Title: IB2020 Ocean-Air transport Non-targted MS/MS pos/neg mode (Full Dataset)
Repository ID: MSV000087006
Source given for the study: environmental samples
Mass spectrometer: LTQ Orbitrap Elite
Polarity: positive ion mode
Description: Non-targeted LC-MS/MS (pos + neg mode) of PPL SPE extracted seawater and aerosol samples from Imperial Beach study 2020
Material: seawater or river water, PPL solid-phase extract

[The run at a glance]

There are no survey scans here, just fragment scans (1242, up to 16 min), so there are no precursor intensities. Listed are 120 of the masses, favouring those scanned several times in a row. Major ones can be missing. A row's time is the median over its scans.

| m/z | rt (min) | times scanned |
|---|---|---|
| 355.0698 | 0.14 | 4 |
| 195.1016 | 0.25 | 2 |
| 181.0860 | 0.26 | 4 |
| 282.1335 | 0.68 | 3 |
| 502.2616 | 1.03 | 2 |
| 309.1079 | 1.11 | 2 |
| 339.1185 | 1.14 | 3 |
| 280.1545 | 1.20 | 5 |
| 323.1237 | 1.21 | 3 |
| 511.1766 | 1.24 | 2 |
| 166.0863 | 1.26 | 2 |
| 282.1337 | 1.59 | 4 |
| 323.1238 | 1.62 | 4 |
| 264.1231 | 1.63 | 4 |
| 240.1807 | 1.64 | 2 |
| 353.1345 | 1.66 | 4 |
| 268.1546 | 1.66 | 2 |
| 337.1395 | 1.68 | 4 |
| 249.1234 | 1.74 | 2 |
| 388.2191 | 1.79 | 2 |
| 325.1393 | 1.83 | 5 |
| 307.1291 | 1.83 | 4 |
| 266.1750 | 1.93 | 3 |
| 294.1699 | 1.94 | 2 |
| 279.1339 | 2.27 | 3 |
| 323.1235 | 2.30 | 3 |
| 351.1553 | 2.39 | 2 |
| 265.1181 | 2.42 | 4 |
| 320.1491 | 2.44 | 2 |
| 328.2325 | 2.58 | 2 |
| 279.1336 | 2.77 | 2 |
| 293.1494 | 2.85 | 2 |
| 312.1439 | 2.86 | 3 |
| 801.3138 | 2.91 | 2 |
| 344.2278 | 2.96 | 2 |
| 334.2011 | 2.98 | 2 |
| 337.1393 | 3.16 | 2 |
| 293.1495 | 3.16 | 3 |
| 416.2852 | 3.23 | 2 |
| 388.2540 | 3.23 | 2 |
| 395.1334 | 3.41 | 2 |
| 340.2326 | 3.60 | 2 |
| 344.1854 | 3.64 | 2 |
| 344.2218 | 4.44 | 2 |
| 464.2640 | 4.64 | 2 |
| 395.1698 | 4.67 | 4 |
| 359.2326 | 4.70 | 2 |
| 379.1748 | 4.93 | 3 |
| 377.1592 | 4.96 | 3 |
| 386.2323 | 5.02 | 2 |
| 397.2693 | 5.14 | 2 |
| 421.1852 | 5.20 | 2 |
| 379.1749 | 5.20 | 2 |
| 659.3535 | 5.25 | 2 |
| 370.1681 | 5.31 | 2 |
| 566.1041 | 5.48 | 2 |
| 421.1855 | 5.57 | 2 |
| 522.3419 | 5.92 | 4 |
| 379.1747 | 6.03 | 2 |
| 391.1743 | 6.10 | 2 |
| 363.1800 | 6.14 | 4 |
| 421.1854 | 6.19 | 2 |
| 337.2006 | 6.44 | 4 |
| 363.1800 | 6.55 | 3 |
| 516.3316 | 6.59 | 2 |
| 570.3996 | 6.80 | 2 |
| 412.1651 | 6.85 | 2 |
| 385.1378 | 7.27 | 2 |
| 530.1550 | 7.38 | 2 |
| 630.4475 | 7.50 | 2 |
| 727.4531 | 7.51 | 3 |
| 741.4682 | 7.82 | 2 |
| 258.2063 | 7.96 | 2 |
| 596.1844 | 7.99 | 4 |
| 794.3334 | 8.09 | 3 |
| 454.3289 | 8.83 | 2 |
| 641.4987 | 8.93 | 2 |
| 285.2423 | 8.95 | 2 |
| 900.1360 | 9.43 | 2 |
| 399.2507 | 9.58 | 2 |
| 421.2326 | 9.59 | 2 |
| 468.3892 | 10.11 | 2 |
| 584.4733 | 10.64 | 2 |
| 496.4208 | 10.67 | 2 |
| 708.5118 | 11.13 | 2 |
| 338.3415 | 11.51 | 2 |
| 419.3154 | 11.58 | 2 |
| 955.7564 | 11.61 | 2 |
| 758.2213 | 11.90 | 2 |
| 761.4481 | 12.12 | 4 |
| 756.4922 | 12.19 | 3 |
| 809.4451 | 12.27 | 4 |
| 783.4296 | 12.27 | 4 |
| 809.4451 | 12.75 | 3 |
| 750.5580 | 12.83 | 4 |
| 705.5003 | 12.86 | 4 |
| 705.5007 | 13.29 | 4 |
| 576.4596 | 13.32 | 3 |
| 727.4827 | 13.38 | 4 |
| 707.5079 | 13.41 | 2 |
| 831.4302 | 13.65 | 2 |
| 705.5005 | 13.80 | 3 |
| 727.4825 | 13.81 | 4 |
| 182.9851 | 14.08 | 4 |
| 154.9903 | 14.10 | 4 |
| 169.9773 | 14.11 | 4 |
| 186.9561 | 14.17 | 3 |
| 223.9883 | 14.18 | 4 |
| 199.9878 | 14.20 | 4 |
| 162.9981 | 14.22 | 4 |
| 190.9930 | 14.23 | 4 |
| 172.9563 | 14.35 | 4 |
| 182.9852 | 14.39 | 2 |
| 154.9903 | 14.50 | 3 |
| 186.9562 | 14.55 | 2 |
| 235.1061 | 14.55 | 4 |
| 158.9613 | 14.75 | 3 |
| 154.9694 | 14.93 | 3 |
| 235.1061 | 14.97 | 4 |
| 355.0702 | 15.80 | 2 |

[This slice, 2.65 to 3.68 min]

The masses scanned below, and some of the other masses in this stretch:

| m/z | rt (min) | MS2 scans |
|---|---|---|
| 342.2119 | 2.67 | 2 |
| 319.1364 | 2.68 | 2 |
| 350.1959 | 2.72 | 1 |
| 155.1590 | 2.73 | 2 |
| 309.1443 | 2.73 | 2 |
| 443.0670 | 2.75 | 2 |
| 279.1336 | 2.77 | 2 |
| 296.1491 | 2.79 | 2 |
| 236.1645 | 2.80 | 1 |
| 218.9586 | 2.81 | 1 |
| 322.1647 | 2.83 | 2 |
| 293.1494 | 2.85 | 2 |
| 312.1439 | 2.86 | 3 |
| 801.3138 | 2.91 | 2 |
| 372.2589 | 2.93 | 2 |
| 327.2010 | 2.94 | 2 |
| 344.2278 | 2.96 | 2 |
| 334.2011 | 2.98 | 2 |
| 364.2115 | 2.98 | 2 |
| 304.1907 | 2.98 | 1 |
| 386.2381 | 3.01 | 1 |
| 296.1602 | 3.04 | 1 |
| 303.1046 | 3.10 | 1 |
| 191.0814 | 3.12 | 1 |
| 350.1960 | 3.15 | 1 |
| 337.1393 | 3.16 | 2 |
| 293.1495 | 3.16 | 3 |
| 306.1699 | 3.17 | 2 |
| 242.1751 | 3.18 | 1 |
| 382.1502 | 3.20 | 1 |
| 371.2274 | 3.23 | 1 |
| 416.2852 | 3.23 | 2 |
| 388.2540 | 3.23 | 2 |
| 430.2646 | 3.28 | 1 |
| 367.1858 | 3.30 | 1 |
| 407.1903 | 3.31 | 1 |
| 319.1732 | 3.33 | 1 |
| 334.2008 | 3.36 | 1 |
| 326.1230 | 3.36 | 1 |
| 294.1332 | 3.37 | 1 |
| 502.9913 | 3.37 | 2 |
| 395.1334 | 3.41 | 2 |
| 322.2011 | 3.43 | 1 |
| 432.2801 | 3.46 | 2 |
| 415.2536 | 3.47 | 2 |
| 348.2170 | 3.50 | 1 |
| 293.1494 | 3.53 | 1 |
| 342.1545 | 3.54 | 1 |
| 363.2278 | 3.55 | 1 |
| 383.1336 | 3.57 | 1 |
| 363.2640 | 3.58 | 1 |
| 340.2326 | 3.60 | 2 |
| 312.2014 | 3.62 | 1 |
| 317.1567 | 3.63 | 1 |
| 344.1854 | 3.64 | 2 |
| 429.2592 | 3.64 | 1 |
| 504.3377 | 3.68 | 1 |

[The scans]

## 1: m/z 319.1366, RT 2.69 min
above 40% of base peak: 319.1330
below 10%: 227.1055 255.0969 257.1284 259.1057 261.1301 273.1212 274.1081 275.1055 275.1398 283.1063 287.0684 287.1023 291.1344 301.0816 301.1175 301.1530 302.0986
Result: Likely calcium adduct ion: CaC12H27N2O3S+.

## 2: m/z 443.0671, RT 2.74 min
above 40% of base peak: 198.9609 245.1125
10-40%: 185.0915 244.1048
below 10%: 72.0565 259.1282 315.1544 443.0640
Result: Candidate ion formulas, none certain: C18H20ClN2O7S+, score 0.17. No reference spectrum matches.

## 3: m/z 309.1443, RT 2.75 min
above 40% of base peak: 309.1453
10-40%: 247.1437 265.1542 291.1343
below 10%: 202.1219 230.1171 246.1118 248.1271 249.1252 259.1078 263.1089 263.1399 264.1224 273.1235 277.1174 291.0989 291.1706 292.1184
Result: Mass differences fit CH4O to 277.1174, CO2 to 265.1542, CH3NO to 264.1224. Formula: undetermined. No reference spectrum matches.

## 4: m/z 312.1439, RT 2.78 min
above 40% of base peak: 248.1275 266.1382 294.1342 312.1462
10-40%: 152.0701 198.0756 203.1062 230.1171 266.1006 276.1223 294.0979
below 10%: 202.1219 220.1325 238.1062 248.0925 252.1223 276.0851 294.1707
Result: Mass differences fit 2 H2O to 276.1223, CH2O2 to 266.1382, C2H6O to 266.1006, CH2O2 + H2O to 248.1275. Low-mass fragments fit 152.0701 C8H10NO2+. Formula: undetermined. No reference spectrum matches.

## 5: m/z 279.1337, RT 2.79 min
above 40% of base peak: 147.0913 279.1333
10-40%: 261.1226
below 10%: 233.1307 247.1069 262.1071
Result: Likely alpha-ribazole, Cc1cc2ncn(C3OC(CO)C(O)C3O)c2cc1C (C14H18N2O4, [M+H]+). Class: Nucleoside and nucleotide analogues.
Peaks: 147.0913 = C9H11N2+ (*n1cnc2cc(C)c(C)cc21) | 261.1226 = C14H17N2O3+ | 262.1071 = C14H16NO4+ | 279.1333 = precursor
Structure candidates for C14H18N2O4 [M+H]+, most likely first: alpha-ribazole, Cc1cc2ncn(C3OC(CO)C(O)C3O)c2cc1C 0.81 | none of these 0.19

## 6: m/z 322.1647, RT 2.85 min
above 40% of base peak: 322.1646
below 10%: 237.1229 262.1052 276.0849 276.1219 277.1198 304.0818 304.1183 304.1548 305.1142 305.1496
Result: Best ion formula, uncertain: C17H24NO5+. Another ion of the same compound would help confirm this.

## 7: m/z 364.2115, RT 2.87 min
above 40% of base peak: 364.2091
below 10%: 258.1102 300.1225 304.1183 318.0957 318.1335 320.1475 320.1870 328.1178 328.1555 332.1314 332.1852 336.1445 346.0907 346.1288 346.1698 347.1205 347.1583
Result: Best ion formula, uncertain: C20H30NO5+. This scan alone may not settle the call.

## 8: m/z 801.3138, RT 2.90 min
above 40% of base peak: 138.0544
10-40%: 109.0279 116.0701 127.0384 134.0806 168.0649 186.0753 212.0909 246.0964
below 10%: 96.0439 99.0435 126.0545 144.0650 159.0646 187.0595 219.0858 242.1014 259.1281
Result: Best ion formula, uncertain: C32H53N2O21+.
Peaks: 109.0279 = C6H5O2+ | 116.0701 = C5H10NO2+ | 126.0545 = C6H8NO2+ | 127.0384 = C6H7O3+ | 134.0806 = C5H12NO3+ | 138.0544 = C7H8NO2+ | 144.0650 = C6H10NO3+ | 159.0646 = C7H11O4+ | 168.0649 = C8H10NO3+ | 186.0753 = C8H12NO4+ | 187.0595 = C8H11O5+ | 212.0909 = C10H14NO4+ | 219.0858 = C9H15O6+ | 242.1014 = C11H16NO5+ | 246.0964 = C10H16NO6+ | 259.1281 = C11H19N2O5+

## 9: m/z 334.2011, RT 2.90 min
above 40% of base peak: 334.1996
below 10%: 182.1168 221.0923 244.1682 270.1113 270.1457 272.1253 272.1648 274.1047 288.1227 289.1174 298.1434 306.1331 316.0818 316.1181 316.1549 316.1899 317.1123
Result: Best ion formula, uncertain: C19H28NO4+.

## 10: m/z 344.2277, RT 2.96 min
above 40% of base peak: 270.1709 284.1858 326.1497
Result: Ion formula C14H34NO8+; adduct and structure open. This scan alone may not settle the call.

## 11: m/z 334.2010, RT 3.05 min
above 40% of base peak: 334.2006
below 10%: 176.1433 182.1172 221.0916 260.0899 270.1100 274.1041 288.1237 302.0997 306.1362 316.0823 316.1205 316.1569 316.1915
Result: Best ion formula, uncertain: C19H28NO4+.

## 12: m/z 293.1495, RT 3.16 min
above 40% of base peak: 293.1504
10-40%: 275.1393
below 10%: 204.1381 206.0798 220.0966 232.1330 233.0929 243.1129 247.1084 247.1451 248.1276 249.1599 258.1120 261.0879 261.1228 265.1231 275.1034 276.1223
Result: Mass differences fit NH3 to 276.1223, CH4O to 261.1228, H2O + NH3 to 258.1120, CH3NO to 248.1276. Formula: undetermined. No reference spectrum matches.

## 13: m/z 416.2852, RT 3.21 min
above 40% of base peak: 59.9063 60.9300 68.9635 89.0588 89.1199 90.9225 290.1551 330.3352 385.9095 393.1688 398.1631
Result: Best ion formula, uncertain: C18H42NO9+. This scan alone may not settle the call.

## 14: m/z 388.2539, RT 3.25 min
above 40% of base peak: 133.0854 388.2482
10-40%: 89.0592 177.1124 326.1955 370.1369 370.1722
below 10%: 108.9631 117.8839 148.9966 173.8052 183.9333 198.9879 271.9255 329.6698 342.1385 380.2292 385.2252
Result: Ion formula C16H38NO9+; adduct and structure open. This scan alone may not settle the call.

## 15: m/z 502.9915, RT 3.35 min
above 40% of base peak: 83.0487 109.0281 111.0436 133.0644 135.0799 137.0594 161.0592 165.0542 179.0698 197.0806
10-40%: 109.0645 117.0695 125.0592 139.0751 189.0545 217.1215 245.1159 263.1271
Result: Low-mass fragments fit 139.0751 C8H11O2+, 137.0594 C8H9O2+, 135.0799 C9H11O+, 125.0592 C7H9O2+, 117.0695 C9H9+, 111.0436 C6H7O2+, 109.0645 C7H9O+, 109.0281 C6H5O2+, 83.0487 C5H7O+. Formula: undetermined. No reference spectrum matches.

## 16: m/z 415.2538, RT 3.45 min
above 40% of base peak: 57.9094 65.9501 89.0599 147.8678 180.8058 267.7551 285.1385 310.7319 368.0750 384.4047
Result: Ion formula C18H39O10+; adduct and structure open. This scan alone may not settle the call.

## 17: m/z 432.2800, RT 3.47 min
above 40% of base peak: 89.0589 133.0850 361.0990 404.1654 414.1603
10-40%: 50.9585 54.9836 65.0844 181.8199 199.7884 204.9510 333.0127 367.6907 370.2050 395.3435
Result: Ion formula C18H42NO10+; adduct and structure open. This scan alone may not settle the call.

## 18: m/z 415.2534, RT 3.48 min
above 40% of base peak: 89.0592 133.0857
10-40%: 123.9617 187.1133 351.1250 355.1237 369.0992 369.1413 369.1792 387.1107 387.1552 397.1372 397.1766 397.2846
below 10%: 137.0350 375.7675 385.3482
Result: [M+H]+ of C18H38O10; best candidate, uncertain: Nonaethylene glycol, OCCOCCOCCOCCOCCOCCOCCOCCOCCO.

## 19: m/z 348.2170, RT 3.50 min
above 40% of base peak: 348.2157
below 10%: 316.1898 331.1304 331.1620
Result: Ion formula C20H30NO4+; adduct and structure open. This scan alone may not settle the call.

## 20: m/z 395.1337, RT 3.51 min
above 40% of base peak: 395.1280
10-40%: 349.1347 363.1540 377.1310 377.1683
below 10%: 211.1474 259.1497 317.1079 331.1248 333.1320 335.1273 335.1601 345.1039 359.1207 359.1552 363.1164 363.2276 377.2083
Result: Best ion formula, uncertain: C19H23O9+. This scan alone may not settle the call.

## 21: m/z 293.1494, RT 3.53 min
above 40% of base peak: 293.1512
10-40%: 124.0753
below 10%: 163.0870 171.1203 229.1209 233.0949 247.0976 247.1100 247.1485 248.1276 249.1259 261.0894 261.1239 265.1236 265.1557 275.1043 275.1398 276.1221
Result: Mass differences fit NH3 to 276.1221, CH3NO to 248.1276. Low-mass fragments fit 124.0753 C7H10NO+. Formula: undetermined. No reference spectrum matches.

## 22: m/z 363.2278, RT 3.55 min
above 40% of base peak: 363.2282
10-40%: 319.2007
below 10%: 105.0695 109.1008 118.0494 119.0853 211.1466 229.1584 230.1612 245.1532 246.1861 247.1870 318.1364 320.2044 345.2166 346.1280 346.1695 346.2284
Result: Best ion formula, uncertain: C20H31N2O4+.
Peaks: 105.0695 = C8H9+ | 109.1008 = C8H13+ | 118.0494 = C4H8NO3+ | 119.0853 = C9H11+ | 211.1466 = C16H19+ | 229.1584 = C16H21O+ | 245.1532 = C16H21O2+ | 319.2007 = C18H27N2O3+ | 345.2166 = C20H29N2O3+ | 363.2282 = precursor

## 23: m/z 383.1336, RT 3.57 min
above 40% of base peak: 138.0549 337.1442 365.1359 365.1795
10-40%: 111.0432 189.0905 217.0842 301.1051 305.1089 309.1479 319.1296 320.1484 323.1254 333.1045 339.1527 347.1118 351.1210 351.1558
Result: Likely calcium adduct ion: CaC13H26N3O6Na+.

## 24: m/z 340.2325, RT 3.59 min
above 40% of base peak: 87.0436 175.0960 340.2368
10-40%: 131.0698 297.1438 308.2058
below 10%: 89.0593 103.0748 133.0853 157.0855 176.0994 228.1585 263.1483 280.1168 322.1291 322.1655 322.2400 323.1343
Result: Mass differences fit CH4O to 308.2058. Low-mass fragments fit 131.0698 C6H11O3+, 89.0593 C4H9O2+, 87.0436 C4H7O2+. Candidate ion formulas, none certain: C15H34NO7+, score 0.31. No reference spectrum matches.

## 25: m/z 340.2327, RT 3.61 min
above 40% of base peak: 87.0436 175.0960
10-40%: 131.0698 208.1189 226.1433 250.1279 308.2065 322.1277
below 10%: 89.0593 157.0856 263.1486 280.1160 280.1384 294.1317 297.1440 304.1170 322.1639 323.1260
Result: Best ion formula, uncertain: C15H34NO7+. This scan alone may not settle the call.
Peaks: 87.0436 = C4H7O2+ | 89.0593 = C4H9O2+ | 131.0698 = C6H11O3+ | 157.0856 = C8H13O3+ | 175.0960 = C8H15O4+ | 226.1433 = C12H20NO3+ | 263.1486 = C12H23O6+ | 308.2065 = C14H30NO6+

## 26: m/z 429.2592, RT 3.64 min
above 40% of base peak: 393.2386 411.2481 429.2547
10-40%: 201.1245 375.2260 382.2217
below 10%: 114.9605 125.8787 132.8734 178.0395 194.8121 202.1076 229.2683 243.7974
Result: C21H37N2O7+; most likely C21H36N2O7 as [M+H]+. No structure assigned.
Peaks: 375.2260 = C21H31N2O4+ | 382.2217 = C20H32NO6+ | 411.2481 = C21H35N2O6+ | 429.2547 = precursor

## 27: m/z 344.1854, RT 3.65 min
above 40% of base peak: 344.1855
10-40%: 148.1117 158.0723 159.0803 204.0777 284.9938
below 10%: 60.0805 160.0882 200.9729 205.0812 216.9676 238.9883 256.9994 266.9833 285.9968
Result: Low-mass fragments fit 148.1117 C10H14N+, 60.0805 C3H10N+. Formula: undetermined. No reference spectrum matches.

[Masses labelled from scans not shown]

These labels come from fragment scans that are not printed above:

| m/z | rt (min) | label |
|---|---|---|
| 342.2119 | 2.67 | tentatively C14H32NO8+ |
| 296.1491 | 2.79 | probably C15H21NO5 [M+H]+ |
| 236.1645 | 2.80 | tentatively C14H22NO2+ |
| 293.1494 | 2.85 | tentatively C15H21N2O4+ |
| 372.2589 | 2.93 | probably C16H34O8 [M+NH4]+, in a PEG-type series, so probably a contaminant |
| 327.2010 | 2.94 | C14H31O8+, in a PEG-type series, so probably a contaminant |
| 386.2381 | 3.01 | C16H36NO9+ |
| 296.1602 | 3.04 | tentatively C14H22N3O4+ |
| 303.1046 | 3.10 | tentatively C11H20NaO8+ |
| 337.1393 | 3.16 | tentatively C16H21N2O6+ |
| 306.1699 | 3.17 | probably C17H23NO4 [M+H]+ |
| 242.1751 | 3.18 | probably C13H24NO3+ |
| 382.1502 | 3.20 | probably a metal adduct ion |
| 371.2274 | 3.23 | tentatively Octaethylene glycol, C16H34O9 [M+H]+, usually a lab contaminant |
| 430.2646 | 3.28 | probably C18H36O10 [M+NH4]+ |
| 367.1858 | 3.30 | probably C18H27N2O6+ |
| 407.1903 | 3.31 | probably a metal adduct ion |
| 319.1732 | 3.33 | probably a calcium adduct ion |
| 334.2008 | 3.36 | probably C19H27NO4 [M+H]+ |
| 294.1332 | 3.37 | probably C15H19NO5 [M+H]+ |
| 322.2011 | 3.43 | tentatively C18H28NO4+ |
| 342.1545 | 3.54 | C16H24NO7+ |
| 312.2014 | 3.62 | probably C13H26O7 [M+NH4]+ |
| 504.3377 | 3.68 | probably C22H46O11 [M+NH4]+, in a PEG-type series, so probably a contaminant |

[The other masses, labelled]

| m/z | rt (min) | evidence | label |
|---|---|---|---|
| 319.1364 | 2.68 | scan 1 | probably a calcium adduct ion |
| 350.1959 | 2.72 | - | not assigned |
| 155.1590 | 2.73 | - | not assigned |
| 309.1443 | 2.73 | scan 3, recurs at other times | not assigned (perhaps background, or a peak's tail) |
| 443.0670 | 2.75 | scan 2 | not assigned |
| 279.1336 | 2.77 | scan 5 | likely alpha-ribazole, C14H18N2O4 [M+H]+ |
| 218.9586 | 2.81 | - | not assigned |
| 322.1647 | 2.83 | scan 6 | tentatively C17H24NO5+ |
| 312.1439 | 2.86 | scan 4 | not assigned |
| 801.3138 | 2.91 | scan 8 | tentatively C32H53N2O21+ |
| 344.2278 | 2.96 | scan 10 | probably C14H34NO8+ |
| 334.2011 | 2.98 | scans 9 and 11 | tentatively C19H28NO4+ |
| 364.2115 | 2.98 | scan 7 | tentatively C20H30NO5+ |
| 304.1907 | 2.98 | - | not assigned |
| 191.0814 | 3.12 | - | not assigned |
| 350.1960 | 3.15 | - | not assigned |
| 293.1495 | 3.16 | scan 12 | not assigned |
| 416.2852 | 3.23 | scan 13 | tentatively C18H42NO9+, in a PEG-type series, so probably a contaminant |
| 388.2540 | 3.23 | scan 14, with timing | probably [M+NH4]+ of the molecule that gives 371.2274 (tentatively Octaethylene glycol), usually a lab contaminant |
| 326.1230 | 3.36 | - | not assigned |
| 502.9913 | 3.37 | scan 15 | not assigned |
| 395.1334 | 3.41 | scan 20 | tentatively C19H23O9+ |
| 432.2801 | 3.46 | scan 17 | probably C18H42NO10+ |
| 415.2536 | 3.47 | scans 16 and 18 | tentatively Nonaethylene glycol, C18H38O10 [M+H]+, usually a lab contaminant |
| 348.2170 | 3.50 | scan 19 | probably C20H30NO4+ |
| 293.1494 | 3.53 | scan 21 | not assigned |
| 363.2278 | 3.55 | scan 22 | tentatively C20H31N2O4+ |
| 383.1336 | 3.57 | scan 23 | probably a calcium adduct ion |
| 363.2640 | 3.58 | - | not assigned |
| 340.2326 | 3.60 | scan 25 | tentatively C15H34NO7+ |
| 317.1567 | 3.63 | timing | probably [M+Na]+ of the molecule that gives 312.2014 (C13H26O7) |
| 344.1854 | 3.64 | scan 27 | not assigned |
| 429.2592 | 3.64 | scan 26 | probably C21H36N2O7 [M+H]+ |

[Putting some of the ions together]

- At 3.23 min, 2 masses probably come from one molecule, tentatively Octaethylene glycol (C16H34O9), usually a lab contaminant: 371.2274 [M+H]+ and 388.2540 [M+NH4]+.
- At 3.62 min, 2 masses probably come from one molecule, C13H26O7: 312.2014 [M+NH4]+ and 317.1567 [M+Na]+.